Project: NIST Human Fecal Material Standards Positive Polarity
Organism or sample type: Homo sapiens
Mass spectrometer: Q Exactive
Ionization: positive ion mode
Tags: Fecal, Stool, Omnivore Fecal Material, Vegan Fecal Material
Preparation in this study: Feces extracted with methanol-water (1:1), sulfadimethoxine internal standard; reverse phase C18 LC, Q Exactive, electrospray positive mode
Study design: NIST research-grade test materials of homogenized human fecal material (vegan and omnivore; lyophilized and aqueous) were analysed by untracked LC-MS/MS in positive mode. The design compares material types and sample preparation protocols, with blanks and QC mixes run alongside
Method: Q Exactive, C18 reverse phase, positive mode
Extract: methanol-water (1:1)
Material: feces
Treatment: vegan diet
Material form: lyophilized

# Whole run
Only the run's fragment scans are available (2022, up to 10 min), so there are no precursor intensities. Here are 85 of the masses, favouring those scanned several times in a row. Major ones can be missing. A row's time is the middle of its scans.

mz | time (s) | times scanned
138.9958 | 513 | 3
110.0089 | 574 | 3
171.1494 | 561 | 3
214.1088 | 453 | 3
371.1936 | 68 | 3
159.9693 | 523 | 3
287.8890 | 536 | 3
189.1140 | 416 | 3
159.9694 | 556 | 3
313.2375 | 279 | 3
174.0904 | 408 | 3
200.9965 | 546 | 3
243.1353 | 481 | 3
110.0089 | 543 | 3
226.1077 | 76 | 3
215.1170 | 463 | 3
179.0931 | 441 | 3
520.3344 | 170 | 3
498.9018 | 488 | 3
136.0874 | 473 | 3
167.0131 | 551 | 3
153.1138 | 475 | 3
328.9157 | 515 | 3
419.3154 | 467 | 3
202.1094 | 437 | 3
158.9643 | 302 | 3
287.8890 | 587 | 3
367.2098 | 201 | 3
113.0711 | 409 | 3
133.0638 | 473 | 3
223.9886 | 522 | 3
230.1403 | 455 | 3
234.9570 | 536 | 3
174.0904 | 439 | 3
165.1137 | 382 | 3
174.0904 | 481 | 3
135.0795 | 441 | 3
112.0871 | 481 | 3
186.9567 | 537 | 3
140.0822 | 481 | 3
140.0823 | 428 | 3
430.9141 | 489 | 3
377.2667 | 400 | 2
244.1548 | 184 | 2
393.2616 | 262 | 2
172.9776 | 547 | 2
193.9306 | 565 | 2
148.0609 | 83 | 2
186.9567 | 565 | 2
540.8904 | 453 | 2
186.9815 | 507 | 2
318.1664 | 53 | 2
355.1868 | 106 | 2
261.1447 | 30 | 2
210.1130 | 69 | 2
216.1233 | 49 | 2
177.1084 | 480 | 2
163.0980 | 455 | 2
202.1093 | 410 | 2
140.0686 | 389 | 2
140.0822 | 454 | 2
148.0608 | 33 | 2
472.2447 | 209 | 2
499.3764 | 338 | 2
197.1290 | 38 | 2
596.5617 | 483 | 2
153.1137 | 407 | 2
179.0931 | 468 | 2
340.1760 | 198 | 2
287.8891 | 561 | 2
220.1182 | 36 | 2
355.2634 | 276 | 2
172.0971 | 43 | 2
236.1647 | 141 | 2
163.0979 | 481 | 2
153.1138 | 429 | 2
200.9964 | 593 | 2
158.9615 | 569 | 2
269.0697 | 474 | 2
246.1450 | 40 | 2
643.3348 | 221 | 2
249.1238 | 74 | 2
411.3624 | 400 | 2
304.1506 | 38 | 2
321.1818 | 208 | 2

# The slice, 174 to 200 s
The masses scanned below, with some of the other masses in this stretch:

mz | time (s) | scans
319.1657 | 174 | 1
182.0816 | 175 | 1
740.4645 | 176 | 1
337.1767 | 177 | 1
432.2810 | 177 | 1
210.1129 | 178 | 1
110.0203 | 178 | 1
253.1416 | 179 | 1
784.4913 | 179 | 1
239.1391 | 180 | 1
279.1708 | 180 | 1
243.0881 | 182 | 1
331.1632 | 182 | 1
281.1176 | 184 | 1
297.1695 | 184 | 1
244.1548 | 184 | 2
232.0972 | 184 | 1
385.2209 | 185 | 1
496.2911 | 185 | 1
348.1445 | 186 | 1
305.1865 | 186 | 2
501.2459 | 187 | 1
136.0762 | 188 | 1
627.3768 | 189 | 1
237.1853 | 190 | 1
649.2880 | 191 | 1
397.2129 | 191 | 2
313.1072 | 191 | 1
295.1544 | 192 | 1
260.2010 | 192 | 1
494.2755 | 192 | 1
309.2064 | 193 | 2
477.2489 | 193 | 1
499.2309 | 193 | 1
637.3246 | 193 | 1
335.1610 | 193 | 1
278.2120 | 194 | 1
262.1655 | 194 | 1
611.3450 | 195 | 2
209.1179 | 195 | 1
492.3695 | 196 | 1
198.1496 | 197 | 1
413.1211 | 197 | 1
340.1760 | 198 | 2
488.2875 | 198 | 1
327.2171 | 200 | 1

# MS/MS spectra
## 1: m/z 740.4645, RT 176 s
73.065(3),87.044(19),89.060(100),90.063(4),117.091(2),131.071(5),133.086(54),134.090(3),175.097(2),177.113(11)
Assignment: [M+NH4]+ of C32H66O17, probably HO-PEG16-OH, OCCOCCOCCOCCOCCOCCOCCOCCOCCOCCOCCOCCOCCOCCOCCOCCO. Estimated probability 0.84. Class: Organooxygen compounds.
Candidates for C32H66O17 [M+NH4]+, with the chance of each: HO-PEG16-OH, OCCOCCOCCOCCOCCOCCOCCOCCOCCOCCOCCOCCOCCOCCOCCOCCO: 0.84; not listed: 0.16
Peak formulas, by exact mass: 87.044 C4H7O2+; 89.060 C4H9O2+ (*CCOCCO); 131.071 C6H11O3+; 133.086 C6H13O3+ (*CCOCCOCCO); 177.113 C8H17O4+ (*CCOCCOCCOCCO)

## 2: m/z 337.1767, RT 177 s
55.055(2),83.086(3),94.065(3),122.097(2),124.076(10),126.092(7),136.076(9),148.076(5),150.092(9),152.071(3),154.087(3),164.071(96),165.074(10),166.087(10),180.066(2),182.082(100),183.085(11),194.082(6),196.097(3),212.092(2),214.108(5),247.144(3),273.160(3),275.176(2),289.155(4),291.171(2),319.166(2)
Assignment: C17H25N2O5+; most likely C17H24N2O5 as [M+H]+. No structure assigned. A better scan would help confirm this. Estimated probability 0.74.
Peak formulas, by exact mass: 124.076 C7H10NO+; 126.092 C7H12NO+; 136.076 C8H10NO+; 148.076 C9H10NO+; 150.092 C9H12NO+; 164.071 C9H10NO2+; 166.087 C9H12NO2+; 182.082 C9H12NO3+; 194.082 C10H12NO3+; 214.108 C10H16NO4+

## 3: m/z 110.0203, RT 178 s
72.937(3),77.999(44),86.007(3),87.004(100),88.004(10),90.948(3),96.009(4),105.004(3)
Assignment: Reads as inorganic or metal-containing ion. A better scan would help confirm this. Estimated probability 0.89.

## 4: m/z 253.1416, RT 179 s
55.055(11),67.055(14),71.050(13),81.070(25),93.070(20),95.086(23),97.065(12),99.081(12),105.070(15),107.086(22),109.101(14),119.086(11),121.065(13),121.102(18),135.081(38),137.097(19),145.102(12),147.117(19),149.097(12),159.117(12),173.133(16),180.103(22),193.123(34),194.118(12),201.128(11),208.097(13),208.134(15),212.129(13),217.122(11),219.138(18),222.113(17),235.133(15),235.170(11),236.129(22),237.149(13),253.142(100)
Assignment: Best ion formula, uncertain: C12H22NaO4+. The call may need more than this one scan. Estimated probability 0.62.
Peak formulas, by exact mass: 55.055 C4H7+; 67.055 C5H7+; 71.050 C4H7O+; 81.070 C6H9+; 93.070 C7H9+; 95.086 C7H11+; 97.065 C6H9O+; 99.081 C6H11O+; 105.070 C8H9+; 107.086 C8H11+; 109.101 C8H13+; 119.086 C9H11+; 121.065 C8H9O+; 121.102 C9H13+; 135.081 C9H11O+; 137.097 C9H13O+; 145.102 C11H13+; 147.117 C11H15+; 149.097 C10H13O+; 159.117 C12H15+; 193.123 C12H17O2+; 253.142 precursor

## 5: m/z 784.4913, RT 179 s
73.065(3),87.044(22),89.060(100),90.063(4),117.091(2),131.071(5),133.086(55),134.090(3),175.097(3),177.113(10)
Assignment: [M+NH4]+ of C34H70O18, probably HO-PEG17-OH, OCCOCCOCCOCCOCCOCCOCCOCCOCCOCCOCCOCCOCCOCCOCCOCCOCCO. Estimated probability 0.87. Class: Organooxygen compounds.
Candidates for C34H70O18 [M+NH4]+, with the chance of each: HO-PEG17-OH, OCCOCCOCCOCCOCCOCCOCCOCCOCCOCCOCCOCCOCCOCCOCCOCCOCCO: 0.87; not listed: 0.13
Peak formulas, by exact mass: 87.044 C4H7O2+; 89.060 C4H9O2+ (*CCOCCO); 131.071 C6H11O3+; 133.086 C6H13O3+ (*CCOCCOCCO); 177.113 C8H17O4+ (*CCOCCOCCOCCO)

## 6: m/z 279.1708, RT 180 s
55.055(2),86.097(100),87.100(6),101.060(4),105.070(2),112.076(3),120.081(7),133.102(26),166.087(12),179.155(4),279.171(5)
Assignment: C15H23N2O3+; most likely C15H22N2O3 as [M+H]+. No structure assigned. Estimated probability 0.98. Class: Carboxylic acids and derivatives.
Candidates for C15H22N2O3 [M+H]+, with the chance of each: H-Leu-Phe-OH, CC(C)CC(N)C(=O)NC(Cc1ccccc1)C(=O)O: 0.18; H-Ile-Phe, CCC(C)C(N)C(=O)NC(Cc1ccccc1)C(=O)O: 0.13; not listed: 0.69
Peak formulas, by exact mass: 86.097 C5H12N+; 101.060 C5H9O2+; 120.081 C8H10N+; 133.102 C10H13+; 166.087 C9H12NO2+; 179.155 C11H19N2+; 279.171 precursor

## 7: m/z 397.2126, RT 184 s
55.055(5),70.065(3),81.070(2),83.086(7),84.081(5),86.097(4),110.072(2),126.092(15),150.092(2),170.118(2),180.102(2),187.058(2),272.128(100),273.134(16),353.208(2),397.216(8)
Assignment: Best ion formula, uncertain: C23H29N2O4+. Estimated probability 0.67.
Peak formulas, by exact mass: 55.055 C4H7+; 83.086 C6H11+; 84.081 C5H10N+; 126.092 C7H12NO+; 272.128 C16H18NO3+; 397.216 precursor

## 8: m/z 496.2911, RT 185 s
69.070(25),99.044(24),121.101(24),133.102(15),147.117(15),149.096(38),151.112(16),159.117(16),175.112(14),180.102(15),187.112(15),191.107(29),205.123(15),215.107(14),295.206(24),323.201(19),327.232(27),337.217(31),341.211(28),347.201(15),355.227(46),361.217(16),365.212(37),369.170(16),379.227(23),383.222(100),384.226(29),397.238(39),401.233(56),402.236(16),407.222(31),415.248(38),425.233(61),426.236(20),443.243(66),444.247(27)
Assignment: C26H42NO8+; most likely C26H38O8 as [M+NH4]+. No structure assigned. Estimated probability 0.98.
Candidates for C26H38O8 [M+NH4]+, with the chance of each: C=C1CC2C(C)(CCC(=O)O)C(C(C)(C)O)CCC2(C)C2C(=O)OC(C)(C(=O)OC)C(=O)C12C: 0.11; C=C1CC2C(C)(CCC(=O)O)C(C(C)(C)O)CCC2(C)C2(C(=O)OC)C(=O)C(C)(O)C(=O)C12C: 0.06; not listed: 0.83
Peak formulas, by exact mass: 69.070 C5H9+; 99.044 C5H7O2+; 121.101 C9H13+; 133.102 C10H13+; 147.117 C11H15+; 149.096 C10H13O+; 151.112 C10H15O+; 159.117 C12H15+; 175.112 C12H15O+; 180.102 C10H14NO2+; 187.112 C13H15O+; 191.107 C12H15O2+; 205.123 C13H17O2+; 215.107 C14H15O2+; 327.232 C22H31O2+; 337.217 C23H29O2+; 347.201 C24H27O2+; 355.227 C23H31O3+; 361.217 C25H29O2+; 365.212 C24H29O3+; 379.227 C25H31O3+; 383.222 C24H31O4+; 397.238 C25H33O4+; 401.233 C24H33O5+; 407.222 C26H31O4+; 415.248 C25H35O5+; 425.233 C26H33O5+; 443.243 C26H35O6+

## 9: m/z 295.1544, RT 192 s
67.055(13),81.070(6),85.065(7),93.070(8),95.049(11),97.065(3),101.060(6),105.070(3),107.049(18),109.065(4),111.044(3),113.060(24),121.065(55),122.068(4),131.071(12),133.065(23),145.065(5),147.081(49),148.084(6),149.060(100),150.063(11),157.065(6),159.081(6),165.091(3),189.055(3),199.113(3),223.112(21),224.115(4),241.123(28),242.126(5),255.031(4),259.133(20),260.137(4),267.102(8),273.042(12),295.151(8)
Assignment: Ion formula C16H23O5+; adduct and structure open. Estimated probability 1.00.
Peak formulas, by exact mass: 67.055 C5H7+; 81.070 C6H9+; 85.065 C5H9O+; 93.070 C7H9+; 95.049 C6H7O+; 101.060 C5H9O2+; 107.049 C7H7O+; 113.060 C6H9O2+; 121.065 C8H9O+; 131.071 C6H11O3+; 133.065 C9H9O+; 145.065 C10H9O+; 147.081 C10H11O+; 149.060 C9H9O2+; 157.065 C11H9O+; 159.081 C11H11O+; 223.112 C16H15O+; 241.123 C16H17O2+; 259.133 C16H19O3+

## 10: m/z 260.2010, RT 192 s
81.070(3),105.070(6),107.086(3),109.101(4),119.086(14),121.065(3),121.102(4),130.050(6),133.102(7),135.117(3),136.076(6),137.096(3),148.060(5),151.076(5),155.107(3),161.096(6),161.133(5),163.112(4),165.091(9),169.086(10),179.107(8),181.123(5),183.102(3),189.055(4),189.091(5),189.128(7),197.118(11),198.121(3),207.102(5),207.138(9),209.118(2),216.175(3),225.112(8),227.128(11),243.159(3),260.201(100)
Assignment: Best ion formula, uncertain: C17H26NO+.

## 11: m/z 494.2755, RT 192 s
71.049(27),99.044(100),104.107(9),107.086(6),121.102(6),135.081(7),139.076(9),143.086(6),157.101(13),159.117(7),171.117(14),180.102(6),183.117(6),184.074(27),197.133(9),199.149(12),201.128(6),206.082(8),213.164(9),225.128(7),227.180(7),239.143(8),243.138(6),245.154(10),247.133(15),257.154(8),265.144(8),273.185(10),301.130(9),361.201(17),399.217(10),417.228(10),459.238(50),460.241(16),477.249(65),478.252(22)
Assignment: Ion formula C26H40NO8+; adduct and structure open. Estimated probability 0.99.
Peak formulas, by exact mass: 71.049 C4H7O+; 99.044 C5H7O2+; 107.086 C8H11+; 121.102 C9H13+; 135.081 C9H11O+; 139.076 C8H11O2+; 143.086 C11H11+; 157.101 C12H13+; 159.117 C12H15+; 171.117 C13H15+; 180.102 C10H14NO2+; 183.117 C14H15+; 197.133 C15H17+; 199.149 C15H19+; 201.128 C14H17O+; 206.082 C11H12NO3+; 213.164 C16H21+; 225.128 C16H17O+; 227.180 C17H23+; 239.143 C17H19O+; 243.138 C16H19O2+; 245.154 C16H21O2+; 247.133 C15H19O3+; 257.154 C17H21O2+; 265.144 C15H21O4+; 273.185 C18H25O2+; 361.201 C21H29O5+; 399.217 C24H31O5+; 417.228 C24H33O6+; 459.238 C26H35O7+; 477.249 C26H37O8+

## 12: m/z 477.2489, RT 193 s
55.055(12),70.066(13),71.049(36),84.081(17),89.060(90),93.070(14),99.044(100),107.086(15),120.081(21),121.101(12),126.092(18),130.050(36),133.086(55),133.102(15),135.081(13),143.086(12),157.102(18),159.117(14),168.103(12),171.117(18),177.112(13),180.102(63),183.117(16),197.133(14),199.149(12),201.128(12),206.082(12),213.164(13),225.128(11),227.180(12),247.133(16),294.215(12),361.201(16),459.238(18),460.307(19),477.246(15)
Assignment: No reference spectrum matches. No confident formula. Neutral losses: H2O to 459.238. By mass alone: 171.117 C13H15+, 168.103 C9H14NO2+, 159.117 C12H15+, 157.102 C12H13+, 143.086 C11H11+, 135.081 C9H11O+, 133.102 C10H13+, 133.086 C6H13O3+, 130.050 C5H8NO3+, 126.092 C7H12NO+, 121.101 C9H13+, 120.081 C8H10N+, 107.086 C8H11+, 99.044 C5H7O2+, 93.070 C7H9+, 89.060 C4H9O2+, 84.081 C5H10N+, 71.049 C4H7O+, 70.066 C4H8N+, 55.055 C4H7+. Often a marker: 133.086 (polyethylene glycol unit), 120.081 (phenylalanine immonium), 89.060 (polyethylene glycol unit); isomers are possible.

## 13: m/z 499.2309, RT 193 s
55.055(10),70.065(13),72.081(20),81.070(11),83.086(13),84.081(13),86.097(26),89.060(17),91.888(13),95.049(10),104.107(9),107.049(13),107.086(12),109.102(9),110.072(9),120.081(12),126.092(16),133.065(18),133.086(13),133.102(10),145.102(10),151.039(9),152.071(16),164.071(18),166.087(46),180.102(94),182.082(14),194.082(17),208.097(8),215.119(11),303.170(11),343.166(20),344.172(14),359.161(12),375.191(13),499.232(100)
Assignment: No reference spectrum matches. Ranked ion formulas (unconfirmed): C24H31N6O6+, score 0.10. By mass alone: 166.087 C9H12NO2+, 152.071 C8H10NO2+, 145.102 C11H13+, 133.102 C10H13+, 133.086 C6H13O3+, 126.092 C7H12NO+, 120.081 C8H10N+, 110.072 C5H8N3+, 109.102 C8H13+, 107.086 C8H11+, 107.049 C7H7O+, 104.107 C5H14NO+, 95.049 C6H7O+, 89.060 C4H9O2+, 86.097 C5H12N+, 84.081 C5H10N+, 83.086 C6H11+, 81.070 C6H9+, 72.081 C4H10N+, 70.065 C4H8N+, 55.055 C4H7+. Often a marker: 89.060 (polyethylene glycol unit), 86.097 (leucine or isoleucine immonium); isomers are possible.

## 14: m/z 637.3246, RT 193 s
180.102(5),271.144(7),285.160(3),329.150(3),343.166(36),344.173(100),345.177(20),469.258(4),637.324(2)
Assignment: C34H45N4O8+; most likely C17H22N2O4 as [2M+H]+. No structure assigned. This ion alone may not settle the call. Estimated probability 0.79.
Peak formulas, by exact mass: 180.102 C10H14NO2+; 271.144 C16H19N2O2+; 343.166 C19H23N2O4+; 344.173 C19H24N2O4+•; 637.324 precursor

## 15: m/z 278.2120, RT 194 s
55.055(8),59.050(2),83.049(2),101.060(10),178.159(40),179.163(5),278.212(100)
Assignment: Ion formula C17H28NO2+; adduct and structure open. Estimated probability 1.00.
Peak formulas, by exact mass: 55.055 C4H7+; 59.050 C3H7O+; 83.049 C5H7O+; 101.060 C5H9O2+; 178.159 C12H20N+; 278.212 precursor

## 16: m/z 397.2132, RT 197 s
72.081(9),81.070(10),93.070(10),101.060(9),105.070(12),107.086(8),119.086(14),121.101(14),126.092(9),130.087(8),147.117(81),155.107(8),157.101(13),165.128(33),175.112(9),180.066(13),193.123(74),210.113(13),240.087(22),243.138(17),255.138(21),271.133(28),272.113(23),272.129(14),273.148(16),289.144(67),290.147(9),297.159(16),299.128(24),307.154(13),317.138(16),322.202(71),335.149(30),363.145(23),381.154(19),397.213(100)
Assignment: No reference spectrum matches. Ranked ion formulas (unconfirmed): C23H29N2O4+, score 0.12. By mass alone: 165.128 C11H17O+, 157.101 C12H13+, 155.107 C9H15O2+, 147.117 C11H15+, 130.087 C6H12NO2+, 126.092 C7H12NO+, 121.101 C9H13+, 119.086 C9H11+, 107.086 C8H11+, 105.070 C8H9+, 101.060 C5H9O2+, 93.070 C7H9+, 81.070 C6H9+, 72.081 C4H10N+.

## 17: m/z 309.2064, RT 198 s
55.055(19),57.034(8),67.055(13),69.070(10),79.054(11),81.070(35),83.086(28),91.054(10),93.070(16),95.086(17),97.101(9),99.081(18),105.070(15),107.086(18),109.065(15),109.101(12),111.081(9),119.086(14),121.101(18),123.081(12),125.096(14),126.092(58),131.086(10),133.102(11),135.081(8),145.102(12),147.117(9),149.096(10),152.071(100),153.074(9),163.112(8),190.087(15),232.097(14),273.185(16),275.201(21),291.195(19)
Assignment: Ion formula C18H29O4+; adduct and structure open. Estimated probability 0.96.
Peak formulas, by exact mass: 55.055 C4H7+; 57.034 C3H5O+; 67.055 C5H7+; 69.070 C5H9+; 79.054 C6H7+; 81.070 C6H9+; 83.086 C6H11+; 91.054 C7H7+; 93.070 C7H9+; 95.086 C7H11+; 97.101 C7H13+; 99.081 C6H11O+; 105.070 C8H9+; 107.086 C8H11+; 109.065 C7H9O+; 109.101 C8H13+; 111.081 C7H11O+; 119.086 C9H11+; 121.101 C9H13+; 123.081 C8H11O+; 125.096 C8H13O+; 131.086 C10H11+; 133.102 C10H13+; 135.081 C9H11O+; 145.102 C11H13+; 147.117 C11H15+; 149.096 C10H13O+; 163.112 C11H15O+; 273.185 C18H25O2+; 291.195 C18H27O3+

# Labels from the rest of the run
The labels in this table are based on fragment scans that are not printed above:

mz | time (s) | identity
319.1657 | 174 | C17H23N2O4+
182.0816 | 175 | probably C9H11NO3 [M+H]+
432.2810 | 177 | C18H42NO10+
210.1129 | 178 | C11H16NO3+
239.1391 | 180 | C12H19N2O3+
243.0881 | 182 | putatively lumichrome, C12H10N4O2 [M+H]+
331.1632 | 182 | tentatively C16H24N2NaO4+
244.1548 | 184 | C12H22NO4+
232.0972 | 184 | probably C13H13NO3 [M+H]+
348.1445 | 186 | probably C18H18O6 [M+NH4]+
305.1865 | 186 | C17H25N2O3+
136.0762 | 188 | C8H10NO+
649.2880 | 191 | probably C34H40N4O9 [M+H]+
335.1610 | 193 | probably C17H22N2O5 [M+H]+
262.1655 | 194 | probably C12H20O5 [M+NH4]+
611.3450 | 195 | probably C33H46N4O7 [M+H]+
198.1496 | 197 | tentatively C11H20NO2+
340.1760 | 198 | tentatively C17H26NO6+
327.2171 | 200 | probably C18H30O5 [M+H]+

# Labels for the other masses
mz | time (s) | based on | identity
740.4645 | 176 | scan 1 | likely HO-PEG16-OH, C32H66O17 [M+NH4]+, usually a lab contaminant
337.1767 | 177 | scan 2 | probably C17H24N2O5 [M+H]+
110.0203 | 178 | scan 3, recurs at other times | probably an inorganic or metal-containing ion (perhaps background, or a peak's tail)
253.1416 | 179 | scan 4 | tentatively C12H22NaO4+
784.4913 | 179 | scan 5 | likely HO-PEG17-OH, C34H70O18 [M+NH4]+, usually a lab contaminant
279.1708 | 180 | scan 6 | probably C15H22N2O3 [M+H]+
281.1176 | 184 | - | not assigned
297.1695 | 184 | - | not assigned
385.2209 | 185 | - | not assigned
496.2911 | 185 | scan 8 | probably C26H38O8 [M+NH4]+
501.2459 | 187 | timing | probably [M+Na]+ of the molecule that gives 496.2911 (C26H38O8)
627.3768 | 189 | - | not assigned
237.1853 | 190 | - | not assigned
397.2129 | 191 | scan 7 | tentatively C23H29N2O4+
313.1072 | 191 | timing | probably [M+H-H2O]+ of the molecule that gives 348.1445 (C18H18O6)
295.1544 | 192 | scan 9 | C16H23O5+
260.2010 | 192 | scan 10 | tentatively C17H26NO+
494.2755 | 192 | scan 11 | C26H40NO8+
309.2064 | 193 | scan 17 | C18H29O4+
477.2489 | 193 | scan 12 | not assigned
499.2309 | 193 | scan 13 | not assigned
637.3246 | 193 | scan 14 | probably C17H22N2O4 [2M+H]+
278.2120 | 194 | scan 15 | C17H28NO2+
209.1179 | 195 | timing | probably [M+H-2H2O]+ of the molecule that gives 262.1655 (C12H20O5)
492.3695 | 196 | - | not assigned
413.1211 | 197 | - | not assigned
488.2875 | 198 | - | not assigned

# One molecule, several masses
- At 185 s, 2 masses probably come from one molecule, C26H38O8: 496.2911 [M+NH4]+ and 501.2459 [M+Na]+.
- At 186 s, 2 masses probably come from one molecule, C18H18O6: 348.1445 [M+NH4]+ and 313.1072 [M+H-H2O]+.
- At 194 s, 2 masses probably come from one molecule, C12H20O5: 262.1655 [M+NH4]+ and 209.1179 [M+H-2H2O]+.